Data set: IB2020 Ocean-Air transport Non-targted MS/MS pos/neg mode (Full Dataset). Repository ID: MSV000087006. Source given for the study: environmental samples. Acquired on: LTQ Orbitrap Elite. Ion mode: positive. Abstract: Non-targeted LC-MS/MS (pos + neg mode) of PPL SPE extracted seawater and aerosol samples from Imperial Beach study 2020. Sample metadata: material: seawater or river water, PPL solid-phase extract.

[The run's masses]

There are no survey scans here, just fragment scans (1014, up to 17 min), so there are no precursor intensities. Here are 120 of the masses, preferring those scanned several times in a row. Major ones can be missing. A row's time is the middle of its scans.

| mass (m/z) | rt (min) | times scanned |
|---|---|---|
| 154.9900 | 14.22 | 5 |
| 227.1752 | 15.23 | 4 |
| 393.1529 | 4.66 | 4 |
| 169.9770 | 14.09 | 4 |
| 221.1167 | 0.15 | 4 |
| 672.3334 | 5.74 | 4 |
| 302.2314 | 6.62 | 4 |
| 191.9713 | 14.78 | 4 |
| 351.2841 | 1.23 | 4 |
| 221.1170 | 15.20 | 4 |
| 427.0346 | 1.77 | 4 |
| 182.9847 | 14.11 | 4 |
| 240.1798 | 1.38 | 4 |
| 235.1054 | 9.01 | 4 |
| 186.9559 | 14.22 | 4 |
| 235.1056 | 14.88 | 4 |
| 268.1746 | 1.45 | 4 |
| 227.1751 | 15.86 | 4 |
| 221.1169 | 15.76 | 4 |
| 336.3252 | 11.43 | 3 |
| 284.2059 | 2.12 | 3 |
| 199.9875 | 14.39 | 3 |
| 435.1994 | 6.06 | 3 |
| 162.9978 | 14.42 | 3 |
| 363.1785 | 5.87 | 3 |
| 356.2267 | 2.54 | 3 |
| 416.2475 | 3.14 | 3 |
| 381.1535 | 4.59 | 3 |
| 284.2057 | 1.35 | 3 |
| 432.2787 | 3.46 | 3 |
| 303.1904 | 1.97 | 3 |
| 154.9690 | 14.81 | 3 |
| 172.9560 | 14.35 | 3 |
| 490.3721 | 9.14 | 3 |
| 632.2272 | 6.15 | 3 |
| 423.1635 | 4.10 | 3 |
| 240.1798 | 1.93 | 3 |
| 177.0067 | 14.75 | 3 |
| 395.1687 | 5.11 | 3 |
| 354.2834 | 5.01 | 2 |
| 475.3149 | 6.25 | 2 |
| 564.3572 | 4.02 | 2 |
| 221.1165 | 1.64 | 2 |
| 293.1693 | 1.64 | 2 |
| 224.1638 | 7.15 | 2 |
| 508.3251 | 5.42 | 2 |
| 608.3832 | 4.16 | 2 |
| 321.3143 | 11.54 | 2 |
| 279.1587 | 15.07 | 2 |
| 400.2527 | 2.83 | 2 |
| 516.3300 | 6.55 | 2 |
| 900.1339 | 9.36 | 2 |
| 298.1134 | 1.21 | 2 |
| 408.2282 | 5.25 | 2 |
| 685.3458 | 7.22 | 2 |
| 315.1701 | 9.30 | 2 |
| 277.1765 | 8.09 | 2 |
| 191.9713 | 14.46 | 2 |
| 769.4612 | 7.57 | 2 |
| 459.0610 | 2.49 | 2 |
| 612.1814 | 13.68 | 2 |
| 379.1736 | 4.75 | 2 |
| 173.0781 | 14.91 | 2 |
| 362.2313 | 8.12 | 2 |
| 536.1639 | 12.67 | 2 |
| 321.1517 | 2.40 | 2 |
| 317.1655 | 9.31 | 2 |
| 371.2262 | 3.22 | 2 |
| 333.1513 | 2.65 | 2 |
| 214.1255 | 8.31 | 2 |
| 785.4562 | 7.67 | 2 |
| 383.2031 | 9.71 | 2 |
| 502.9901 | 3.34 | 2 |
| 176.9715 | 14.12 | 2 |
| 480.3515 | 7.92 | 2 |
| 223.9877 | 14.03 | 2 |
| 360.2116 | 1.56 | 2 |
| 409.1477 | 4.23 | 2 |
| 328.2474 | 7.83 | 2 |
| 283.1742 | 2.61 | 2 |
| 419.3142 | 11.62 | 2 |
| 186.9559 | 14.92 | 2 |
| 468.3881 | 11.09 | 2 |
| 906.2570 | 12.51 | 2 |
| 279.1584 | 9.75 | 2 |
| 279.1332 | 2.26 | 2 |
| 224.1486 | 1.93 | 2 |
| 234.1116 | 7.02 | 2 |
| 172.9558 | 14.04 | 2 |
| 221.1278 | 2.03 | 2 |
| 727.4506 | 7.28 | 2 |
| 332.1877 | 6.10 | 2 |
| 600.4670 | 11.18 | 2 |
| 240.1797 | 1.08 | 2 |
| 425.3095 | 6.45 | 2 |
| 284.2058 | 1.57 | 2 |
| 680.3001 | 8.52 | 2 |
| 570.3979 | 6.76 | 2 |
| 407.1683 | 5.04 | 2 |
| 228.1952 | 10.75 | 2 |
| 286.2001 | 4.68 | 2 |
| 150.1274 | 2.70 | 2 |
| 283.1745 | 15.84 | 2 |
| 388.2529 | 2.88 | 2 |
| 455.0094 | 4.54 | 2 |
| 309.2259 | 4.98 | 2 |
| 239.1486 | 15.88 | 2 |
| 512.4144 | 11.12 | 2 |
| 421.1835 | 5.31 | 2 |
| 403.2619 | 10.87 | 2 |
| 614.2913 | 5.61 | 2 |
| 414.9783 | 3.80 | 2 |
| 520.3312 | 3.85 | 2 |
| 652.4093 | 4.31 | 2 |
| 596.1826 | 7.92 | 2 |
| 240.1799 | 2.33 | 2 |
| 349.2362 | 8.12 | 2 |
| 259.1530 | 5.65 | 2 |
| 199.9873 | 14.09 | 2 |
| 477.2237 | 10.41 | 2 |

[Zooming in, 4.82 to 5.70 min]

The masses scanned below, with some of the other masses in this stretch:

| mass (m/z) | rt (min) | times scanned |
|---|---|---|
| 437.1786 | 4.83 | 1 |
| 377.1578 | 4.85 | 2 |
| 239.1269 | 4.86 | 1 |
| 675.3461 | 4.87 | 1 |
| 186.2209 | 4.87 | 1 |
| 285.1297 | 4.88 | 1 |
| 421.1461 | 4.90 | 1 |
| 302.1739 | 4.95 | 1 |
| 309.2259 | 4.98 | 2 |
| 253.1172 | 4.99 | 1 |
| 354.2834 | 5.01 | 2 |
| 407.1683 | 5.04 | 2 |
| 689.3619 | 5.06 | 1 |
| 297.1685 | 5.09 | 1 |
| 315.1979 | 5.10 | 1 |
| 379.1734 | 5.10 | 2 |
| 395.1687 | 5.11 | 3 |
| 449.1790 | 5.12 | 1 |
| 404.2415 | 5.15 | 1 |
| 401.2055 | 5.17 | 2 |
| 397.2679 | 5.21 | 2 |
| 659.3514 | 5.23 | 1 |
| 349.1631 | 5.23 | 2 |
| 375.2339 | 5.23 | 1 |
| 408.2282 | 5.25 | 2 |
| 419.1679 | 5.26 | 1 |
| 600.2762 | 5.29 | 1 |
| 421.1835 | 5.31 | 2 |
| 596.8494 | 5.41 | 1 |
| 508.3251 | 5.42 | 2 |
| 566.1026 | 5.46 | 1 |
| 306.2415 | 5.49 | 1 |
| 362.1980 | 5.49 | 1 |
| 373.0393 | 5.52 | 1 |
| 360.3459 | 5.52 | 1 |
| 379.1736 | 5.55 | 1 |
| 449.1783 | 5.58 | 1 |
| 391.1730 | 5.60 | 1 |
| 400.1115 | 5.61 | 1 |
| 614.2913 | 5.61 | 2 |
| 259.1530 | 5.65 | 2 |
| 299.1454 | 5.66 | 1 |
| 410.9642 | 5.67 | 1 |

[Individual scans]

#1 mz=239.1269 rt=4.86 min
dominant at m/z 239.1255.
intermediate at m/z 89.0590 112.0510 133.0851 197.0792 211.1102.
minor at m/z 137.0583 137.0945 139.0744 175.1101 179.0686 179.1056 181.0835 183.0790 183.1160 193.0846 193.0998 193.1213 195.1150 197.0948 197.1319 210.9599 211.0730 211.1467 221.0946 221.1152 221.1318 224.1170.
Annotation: The ion is C13H19O4+.
Fragment ions:
- 89.0590 = C4H9O2+ loss of C9H10O2
- 133.0851 = C6H13O3+ loss of C7H6O
- 137.0583 = C8H9O2+ loss of C5H10O2
- 137.0945 = C9H13O+ loss of C4H6O3
- 139.0744 = C8H11O2+ loss of C5H8O2
- 175.1101 = C12H15O+ loss of CH2O2 + H2O
- 179.0686 = C10H11O3+ loss of C3H8O
- 179.1056 = C11H15O2+ loss of C2H4O2
- 193.0846 = C11H13O3+ loss of C2H6O
- 193.1213 = C12H17O2+ loss of CH2O2
- 197.0792 = C10H13O4+ loss of C3H6
- 221.1152 = C13H17O3+ loss of H2O
- 239.1255 = C13H19O4+ (precursor)

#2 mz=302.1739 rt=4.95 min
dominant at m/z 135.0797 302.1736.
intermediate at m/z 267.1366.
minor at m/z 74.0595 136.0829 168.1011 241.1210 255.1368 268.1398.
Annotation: The ion is C18H24NO3+. Likely class: Benzene and substituted derivatives.
Fragment ions:
- 74.0595 = C3H8NO+
- 135.0797 = C9H11O+ loss of C9H13NO2
- 267.1366 = C18H19O2+ loss of H2O + NH3
- 302.1736 = C18H24NO3+ (precursor)

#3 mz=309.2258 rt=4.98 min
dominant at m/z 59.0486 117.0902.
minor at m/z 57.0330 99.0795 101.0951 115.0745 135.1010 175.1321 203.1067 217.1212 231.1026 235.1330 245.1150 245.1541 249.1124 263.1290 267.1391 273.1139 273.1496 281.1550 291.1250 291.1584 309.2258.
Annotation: C15H33O6+; most likely C15H32O6 as [M+H]+. No structure assigned. Likely class: Organooxygen compounds.
Fragment ions:
- 57.0330 = C3H5O+
- 59.0486 = C3H7O+
- 99.0795 = C6H11O+
- 117.0902 = C6H13O2+ loss of C9H20O4
- 175.1321 = C9H19O3+ loss of C6H14O3
- 309.2258 = C15H33O6+ (precursor)

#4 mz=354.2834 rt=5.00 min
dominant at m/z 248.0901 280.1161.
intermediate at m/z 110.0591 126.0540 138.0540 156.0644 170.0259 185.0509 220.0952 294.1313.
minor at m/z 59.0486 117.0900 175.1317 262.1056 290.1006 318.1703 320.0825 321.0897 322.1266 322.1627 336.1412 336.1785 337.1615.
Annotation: The ion is C17H40NO6+. A better scan would help confirm this. Some main peaks are unassigned, so the spectrum may be mixed.

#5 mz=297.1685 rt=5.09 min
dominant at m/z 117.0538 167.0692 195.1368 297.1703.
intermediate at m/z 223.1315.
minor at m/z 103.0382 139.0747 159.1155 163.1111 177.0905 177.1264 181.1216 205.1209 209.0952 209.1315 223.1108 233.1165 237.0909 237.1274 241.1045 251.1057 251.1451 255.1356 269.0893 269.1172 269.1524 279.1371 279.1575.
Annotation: Best ion formula, uncertain: C16H25O5+.
Fragment ions:
- 103.0382 = C4H7O3+ loss of C12H18O2
- 117.0538 = C5H9O3+ loss of C11H16O2
- 139.0747 = C8H11O2+ loss of C8H14O3
- 163.1111 = C11H15O+ loss of C5H10O4
- 167.0692 = C9H11O3+ loss of C7H14O2
- 177.1264 = C12H17O+ loss of C4H8O4
- 195.1368 = C12H19O2+ loss of C4H6O3
- 205.1209 = C13H17O2+ loss of C3H8O3
- 223.1315 = C13H19O3+ loss of C3H6O2
- 297.1703 = C16H25O5+ (precursor)

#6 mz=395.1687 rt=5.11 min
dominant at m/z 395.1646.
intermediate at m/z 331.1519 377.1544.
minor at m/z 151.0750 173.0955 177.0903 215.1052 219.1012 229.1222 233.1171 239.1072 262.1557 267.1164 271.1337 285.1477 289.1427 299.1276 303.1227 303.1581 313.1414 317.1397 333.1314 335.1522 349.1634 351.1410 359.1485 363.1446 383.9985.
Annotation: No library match. No confident formula. Losses from the precursor: CH2O2 + H2O to 331.1519, C6H12O6 to 215.1052.

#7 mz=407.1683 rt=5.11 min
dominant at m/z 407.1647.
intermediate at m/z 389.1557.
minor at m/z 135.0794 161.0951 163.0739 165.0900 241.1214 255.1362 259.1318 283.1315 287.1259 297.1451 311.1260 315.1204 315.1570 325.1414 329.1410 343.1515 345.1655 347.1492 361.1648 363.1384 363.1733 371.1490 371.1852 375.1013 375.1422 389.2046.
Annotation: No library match. No confident formula. Losses from the precursor: H2O to 389.1557, CH2O2 + H2O to 343.1515. By mass alone: 165.0900 C10H13O2+, 135.0794 C9H11O+.

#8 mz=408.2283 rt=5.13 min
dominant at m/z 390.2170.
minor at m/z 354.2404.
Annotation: Best ion formula, uncertain: C23H35ClNO3+.
Possible structures for C23H34ClNO3 [M+H]+ (probability):
- CCCCCC(O)c1ccc(N2CCC(Cl)C2CC=CCCCC(=O)O)cc1 (36%)
- Pinnarine, CC1=CCC2CCCC3(CCCC3C(C)C=CC(O)C=C(Cl)CCOC1=O)N2 (11%)
- something else (53%)
Fragment ions:
- 354.2404 = C23H32NO2+
- 390.2170 = C23H33ClNO2+ loss of H2O

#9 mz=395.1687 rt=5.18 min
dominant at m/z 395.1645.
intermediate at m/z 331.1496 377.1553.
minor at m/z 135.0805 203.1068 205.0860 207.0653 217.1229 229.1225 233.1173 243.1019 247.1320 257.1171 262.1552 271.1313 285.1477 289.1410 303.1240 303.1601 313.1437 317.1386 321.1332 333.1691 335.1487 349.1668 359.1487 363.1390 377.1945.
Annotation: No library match. No confident formula.

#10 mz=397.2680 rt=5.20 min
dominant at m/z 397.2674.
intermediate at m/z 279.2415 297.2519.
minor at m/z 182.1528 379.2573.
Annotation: Best ion formula, uncertain: C21H37N2O5+.
Fragment ions:
- 279.2415 = C17H31N2O+ loss of C4H6O4
- 297.2519 = C17H33N2O2+ loss of C4H4O3
- 379.2573 = C21H35N2O4+ loss of H2O
- 397.2674 = C21H37N2O5+ (precursor)

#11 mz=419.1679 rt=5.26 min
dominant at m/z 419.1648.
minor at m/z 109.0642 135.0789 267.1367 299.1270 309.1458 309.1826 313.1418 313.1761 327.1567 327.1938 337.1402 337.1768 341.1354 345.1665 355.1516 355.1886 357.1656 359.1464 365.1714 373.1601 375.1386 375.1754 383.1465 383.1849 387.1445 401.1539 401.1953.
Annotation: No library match. No confident formula. Losses from the precursor: CH2O2 to 373.1601, C2H4O2 to 359.1464, CH2O2 + H2O to 355.1516, C2H2O3 to 345.1665. By mass alone: 109.0642 C7H9O+.

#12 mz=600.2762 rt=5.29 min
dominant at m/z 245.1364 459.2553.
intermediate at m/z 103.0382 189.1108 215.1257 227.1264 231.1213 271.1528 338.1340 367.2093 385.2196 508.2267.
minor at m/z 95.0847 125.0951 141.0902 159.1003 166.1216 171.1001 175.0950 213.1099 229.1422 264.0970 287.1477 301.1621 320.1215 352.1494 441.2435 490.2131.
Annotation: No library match. Ranked ion formulas (unconfirmed): C30H43NNaO10+ 0.22. Losses from the precursor: C2H8NO4P to 459.2553. By mass alone: 159.1003 C8H15O3+, 125.0951 C8H13O+, 103.0382 C4H7O3+, 95.0847 C7H11+.

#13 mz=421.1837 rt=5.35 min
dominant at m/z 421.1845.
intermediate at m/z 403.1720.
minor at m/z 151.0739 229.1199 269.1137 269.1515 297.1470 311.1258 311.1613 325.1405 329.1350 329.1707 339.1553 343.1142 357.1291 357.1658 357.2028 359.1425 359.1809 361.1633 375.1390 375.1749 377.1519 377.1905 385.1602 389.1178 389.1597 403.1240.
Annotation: The ion is C22H29O8+. A better scan would help confirm this.

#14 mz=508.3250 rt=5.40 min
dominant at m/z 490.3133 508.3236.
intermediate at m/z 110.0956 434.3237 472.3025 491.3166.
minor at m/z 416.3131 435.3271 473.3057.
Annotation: The ion is C28H46NO7+.
Fragment ions:
- 110.0956 = C7H12N+
- 434.3237 = C26H44NO4+ loss of C2H2O3
- 472.3025 = C28H42NO5+ loss of 2 H2O
- 490.3133 = C28H44NO6+ loss of H2O
- 508.3236 = C28H46NO7+ (precursor)

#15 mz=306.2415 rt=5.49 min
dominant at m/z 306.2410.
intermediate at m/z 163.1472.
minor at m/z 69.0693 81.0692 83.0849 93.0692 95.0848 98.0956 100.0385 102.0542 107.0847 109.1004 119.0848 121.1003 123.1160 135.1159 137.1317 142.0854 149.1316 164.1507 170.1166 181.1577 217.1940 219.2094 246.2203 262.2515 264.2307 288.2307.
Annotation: The ion is C19H32NO2+.
Fragment ions:
- 69.0693 = C5H9+
- 81.0692 = C6H9+
- 83.0849 = C6H11+
- 93.0692 = C7H9+
- 95.0848 = C7H11+
- 98.0956 = C6H12N+
- 100.0385 = C4H6NO2+
- 102.0542 = C4H8NO2+
- 107.0847 = C8H11+ loss of C11H21NO2
- 109.1004 = C8H13+ loss of C11H19NO2
- 119.0848 = C9H11+ loss of C10H21NO2
- 121.1003 = C9H13+ loss of C10H19NO2
- 123.1160 = C9H15+ loss of C10H17NO2
- 135.1159 = C10H15+ loss of C9H17NO2
- 137.1317 = C10H17+ loss of C9H15NO2
- 142.0854 = C7H12NO2+ loss of C12H20
- 149.1316 = C11H17+ loss of C8H15NO2
- 163.1472 = C12H19+ loss of C7H13NO2
- 170.1166 = C9H16NO2+ loss of C10H16
- 181.1577 = C12H21O+ loss of C7H11NO
- 217.1940 = C16H25+ loss of C3H7NO2
- 219.2094 = C16H27+ loss of C3H5NO2
- 246.2203 = C17H28N+ loss of C2H4O2
- 262.2515 = C18H32N+ loss of CO2
- 264.2307 = C17H30NO+ loss of C2H2O
- 288.2307 = C19H30NO+ loss of H2O
- 306.2410 = C19H32NO2+ (precursor)

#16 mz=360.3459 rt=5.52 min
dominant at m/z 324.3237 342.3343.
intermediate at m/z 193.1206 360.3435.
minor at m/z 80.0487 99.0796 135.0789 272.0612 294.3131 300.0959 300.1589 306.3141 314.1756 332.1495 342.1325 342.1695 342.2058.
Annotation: C21H46NO3+; most likely C21H45NO3 as [M+H]+. No structure assigned.
Fragment ions:
- 294.3131 = C20H40N+
- 306.3141 = C21H40N+ loss of 3 H2O
- 324.3237 = C21H42NO+ loss of 2 H2O
- 342.3343 = C21H44NO2+ loss of H2O
- 360.3435 = C21H46NO3+ (precursor)

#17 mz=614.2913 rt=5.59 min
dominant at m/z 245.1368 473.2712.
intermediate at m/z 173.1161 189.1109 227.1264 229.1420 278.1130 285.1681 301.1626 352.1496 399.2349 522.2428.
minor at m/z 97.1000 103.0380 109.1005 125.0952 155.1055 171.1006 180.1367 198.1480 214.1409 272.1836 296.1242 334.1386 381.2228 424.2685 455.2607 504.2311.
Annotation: C26H49NO13P+; most likely C26H48NO13P as [M+H]+. No structure assigned.
Fragment ions:
- 109.1005 = C8H13+
- 125.0952 = C8H13O+
- 155.1055 = C9H15O2+
- 171.1006 = C9H15O3+
- 173.1161 = C9H17O3+
- 180.1367 = C11H18NO+
- 189.1109 = C9H17O4+
- 227.1264 = C12H19O4+
- 229.1420 = C12H21O4+
- 245.1368 = C12H21O5+
- 278.1130 = C11H21NO5P+
- 285.1681 = C15H25O5+
- 296.1242 = C11H23NO6P+
- 301.1626 = C15H25O6+
- 334.1386 = C14H25NO6P+
- 352.1496 = C14H27NO7P+
- 399.2349 = C21H35O7+
- 455.2607 = C24H39O8+
- 473.2712 = C24H41O9+ loss of C2H8NO4P
- 504.2311 = C23H39NO9P+
- 522.2428 = C23H41NO10P+ loss of C3H8O3

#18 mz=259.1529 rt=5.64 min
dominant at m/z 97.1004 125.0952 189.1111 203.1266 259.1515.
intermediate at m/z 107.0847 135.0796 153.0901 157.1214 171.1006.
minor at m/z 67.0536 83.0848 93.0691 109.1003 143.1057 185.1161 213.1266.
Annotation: The ion is C13H23O5+.
Fragment ions:
- 83.0848 = C6H11+ loss of C7H12O5
- 97.1004 = C7H13+ loss of C6H10O5
- 107.0847 = C8H11+ loss of C5H12O5
- 125.0952 = C8H13O+ loss of C5H10O4
- 135.0796 = C9H11O+
- 143.1057 = C8H15O2+ loss of C5H8O3
- 153.0901 = C9H13O2+ loss of C4H10O3
- 157.1214 = C9H17O2+ loss of C4H6O3
- 171.1006 = C9H15O3+ loss of C4H8O2
- 185.1161 = C10H17O3+ loss of C3H6O2
- 189.1111 = C9H17O4+ loss of C4H6O
- 203.1266 = C10H19O4+ loss of C3H4O
- 259.1515 = C13H23O5+ (precursor)

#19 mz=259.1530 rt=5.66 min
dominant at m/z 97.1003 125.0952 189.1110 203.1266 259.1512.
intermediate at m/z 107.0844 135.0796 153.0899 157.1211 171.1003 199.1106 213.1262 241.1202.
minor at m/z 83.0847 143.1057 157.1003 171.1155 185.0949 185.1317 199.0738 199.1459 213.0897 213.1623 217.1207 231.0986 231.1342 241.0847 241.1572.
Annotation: C13H23O5+; most likely C13H22O5 as [M+H]+. No structure assigned.
Fragment ions:
- 83.0847 = C6H11+ loss of C7H12O5
- 97.1003 = C7H13+ loss of C6H10O5
- 107.0844 = C8H11+ loss of C5H12O5
- 125.0952 = C8H13O+ loss of C5H10O4
- 135.0796 = C9H11O+
- 143.1057 = C8H15O2+ loss of C5H8O3
- 153.0899 = C9H13O2+ loss of C4H10O3
- 157.1003 = C12H13+
- 157.1211 = C9H17O2+ loss of C4H6O3
- 171.1003 = C9H15O3+ loss of C4H8O2
- 189.1110 = C9H17O4+ loss of C4H6O
- 203.1266 = C10H19O4+ loss of C3H4O
- 259.1512 = C13H23O5+ (precursor)

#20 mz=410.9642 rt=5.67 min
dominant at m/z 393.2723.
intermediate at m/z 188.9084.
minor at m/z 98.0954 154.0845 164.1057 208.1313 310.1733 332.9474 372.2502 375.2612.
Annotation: Likely inorganic or metal-containing ion. A better scan would help confirm this.

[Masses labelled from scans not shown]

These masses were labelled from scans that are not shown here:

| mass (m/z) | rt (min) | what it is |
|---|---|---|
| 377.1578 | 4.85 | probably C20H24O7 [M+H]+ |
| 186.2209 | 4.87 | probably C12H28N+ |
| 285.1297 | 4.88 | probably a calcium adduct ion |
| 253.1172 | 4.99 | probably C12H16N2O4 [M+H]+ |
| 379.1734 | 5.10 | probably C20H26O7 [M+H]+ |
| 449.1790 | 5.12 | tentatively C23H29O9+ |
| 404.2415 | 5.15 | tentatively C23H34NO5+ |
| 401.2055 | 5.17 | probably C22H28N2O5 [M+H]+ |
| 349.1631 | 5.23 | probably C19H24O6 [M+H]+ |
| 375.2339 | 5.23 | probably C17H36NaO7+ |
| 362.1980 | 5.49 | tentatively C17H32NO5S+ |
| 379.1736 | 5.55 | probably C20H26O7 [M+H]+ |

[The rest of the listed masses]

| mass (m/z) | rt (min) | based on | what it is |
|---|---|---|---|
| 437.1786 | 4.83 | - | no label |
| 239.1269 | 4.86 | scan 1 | C13H19O4+ |
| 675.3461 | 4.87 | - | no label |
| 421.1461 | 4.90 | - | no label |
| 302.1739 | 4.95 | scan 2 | C18H24NO3+ |
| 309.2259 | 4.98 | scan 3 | probably C15H32O6 [M+H]+ |
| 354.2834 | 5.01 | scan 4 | probably C17H40NO6+ (the spectrum may be mixed) |
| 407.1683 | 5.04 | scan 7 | no label |
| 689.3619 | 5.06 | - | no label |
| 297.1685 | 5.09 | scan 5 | tentatively C16H25O5+ |
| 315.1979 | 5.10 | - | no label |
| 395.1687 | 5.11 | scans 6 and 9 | no label |
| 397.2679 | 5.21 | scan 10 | tentatively C21H37N2O5+ |
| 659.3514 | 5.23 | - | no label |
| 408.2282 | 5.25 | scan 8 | tentatively C23H35ClNO3+ |
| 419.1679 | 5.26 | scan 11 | no label |
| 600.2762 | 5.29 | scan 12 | no label |
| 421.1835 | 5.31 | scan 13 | probably C22H29O8+ |
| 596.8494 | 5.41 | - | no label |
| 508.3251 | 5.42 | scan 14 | C28H46NO7+ |
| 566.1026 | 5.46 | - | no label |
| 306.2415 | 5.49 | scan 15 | C19H32NO2+ |
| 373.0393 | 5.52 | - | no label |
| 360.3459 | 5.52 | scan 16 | probably C21H45NO3 [M+H]+ |
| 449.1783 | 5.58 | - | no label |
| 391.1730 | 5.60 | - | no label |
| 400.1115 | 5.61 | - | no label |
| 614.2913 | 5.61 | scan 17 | probably C26H48NO13P [M+H]+ |
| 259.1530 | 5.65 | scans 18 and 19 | probably C13H22O5 [M+H]+ |
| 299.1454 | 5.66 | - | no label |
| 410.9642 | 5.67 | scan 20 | probably an inorganic or metal-containing ion |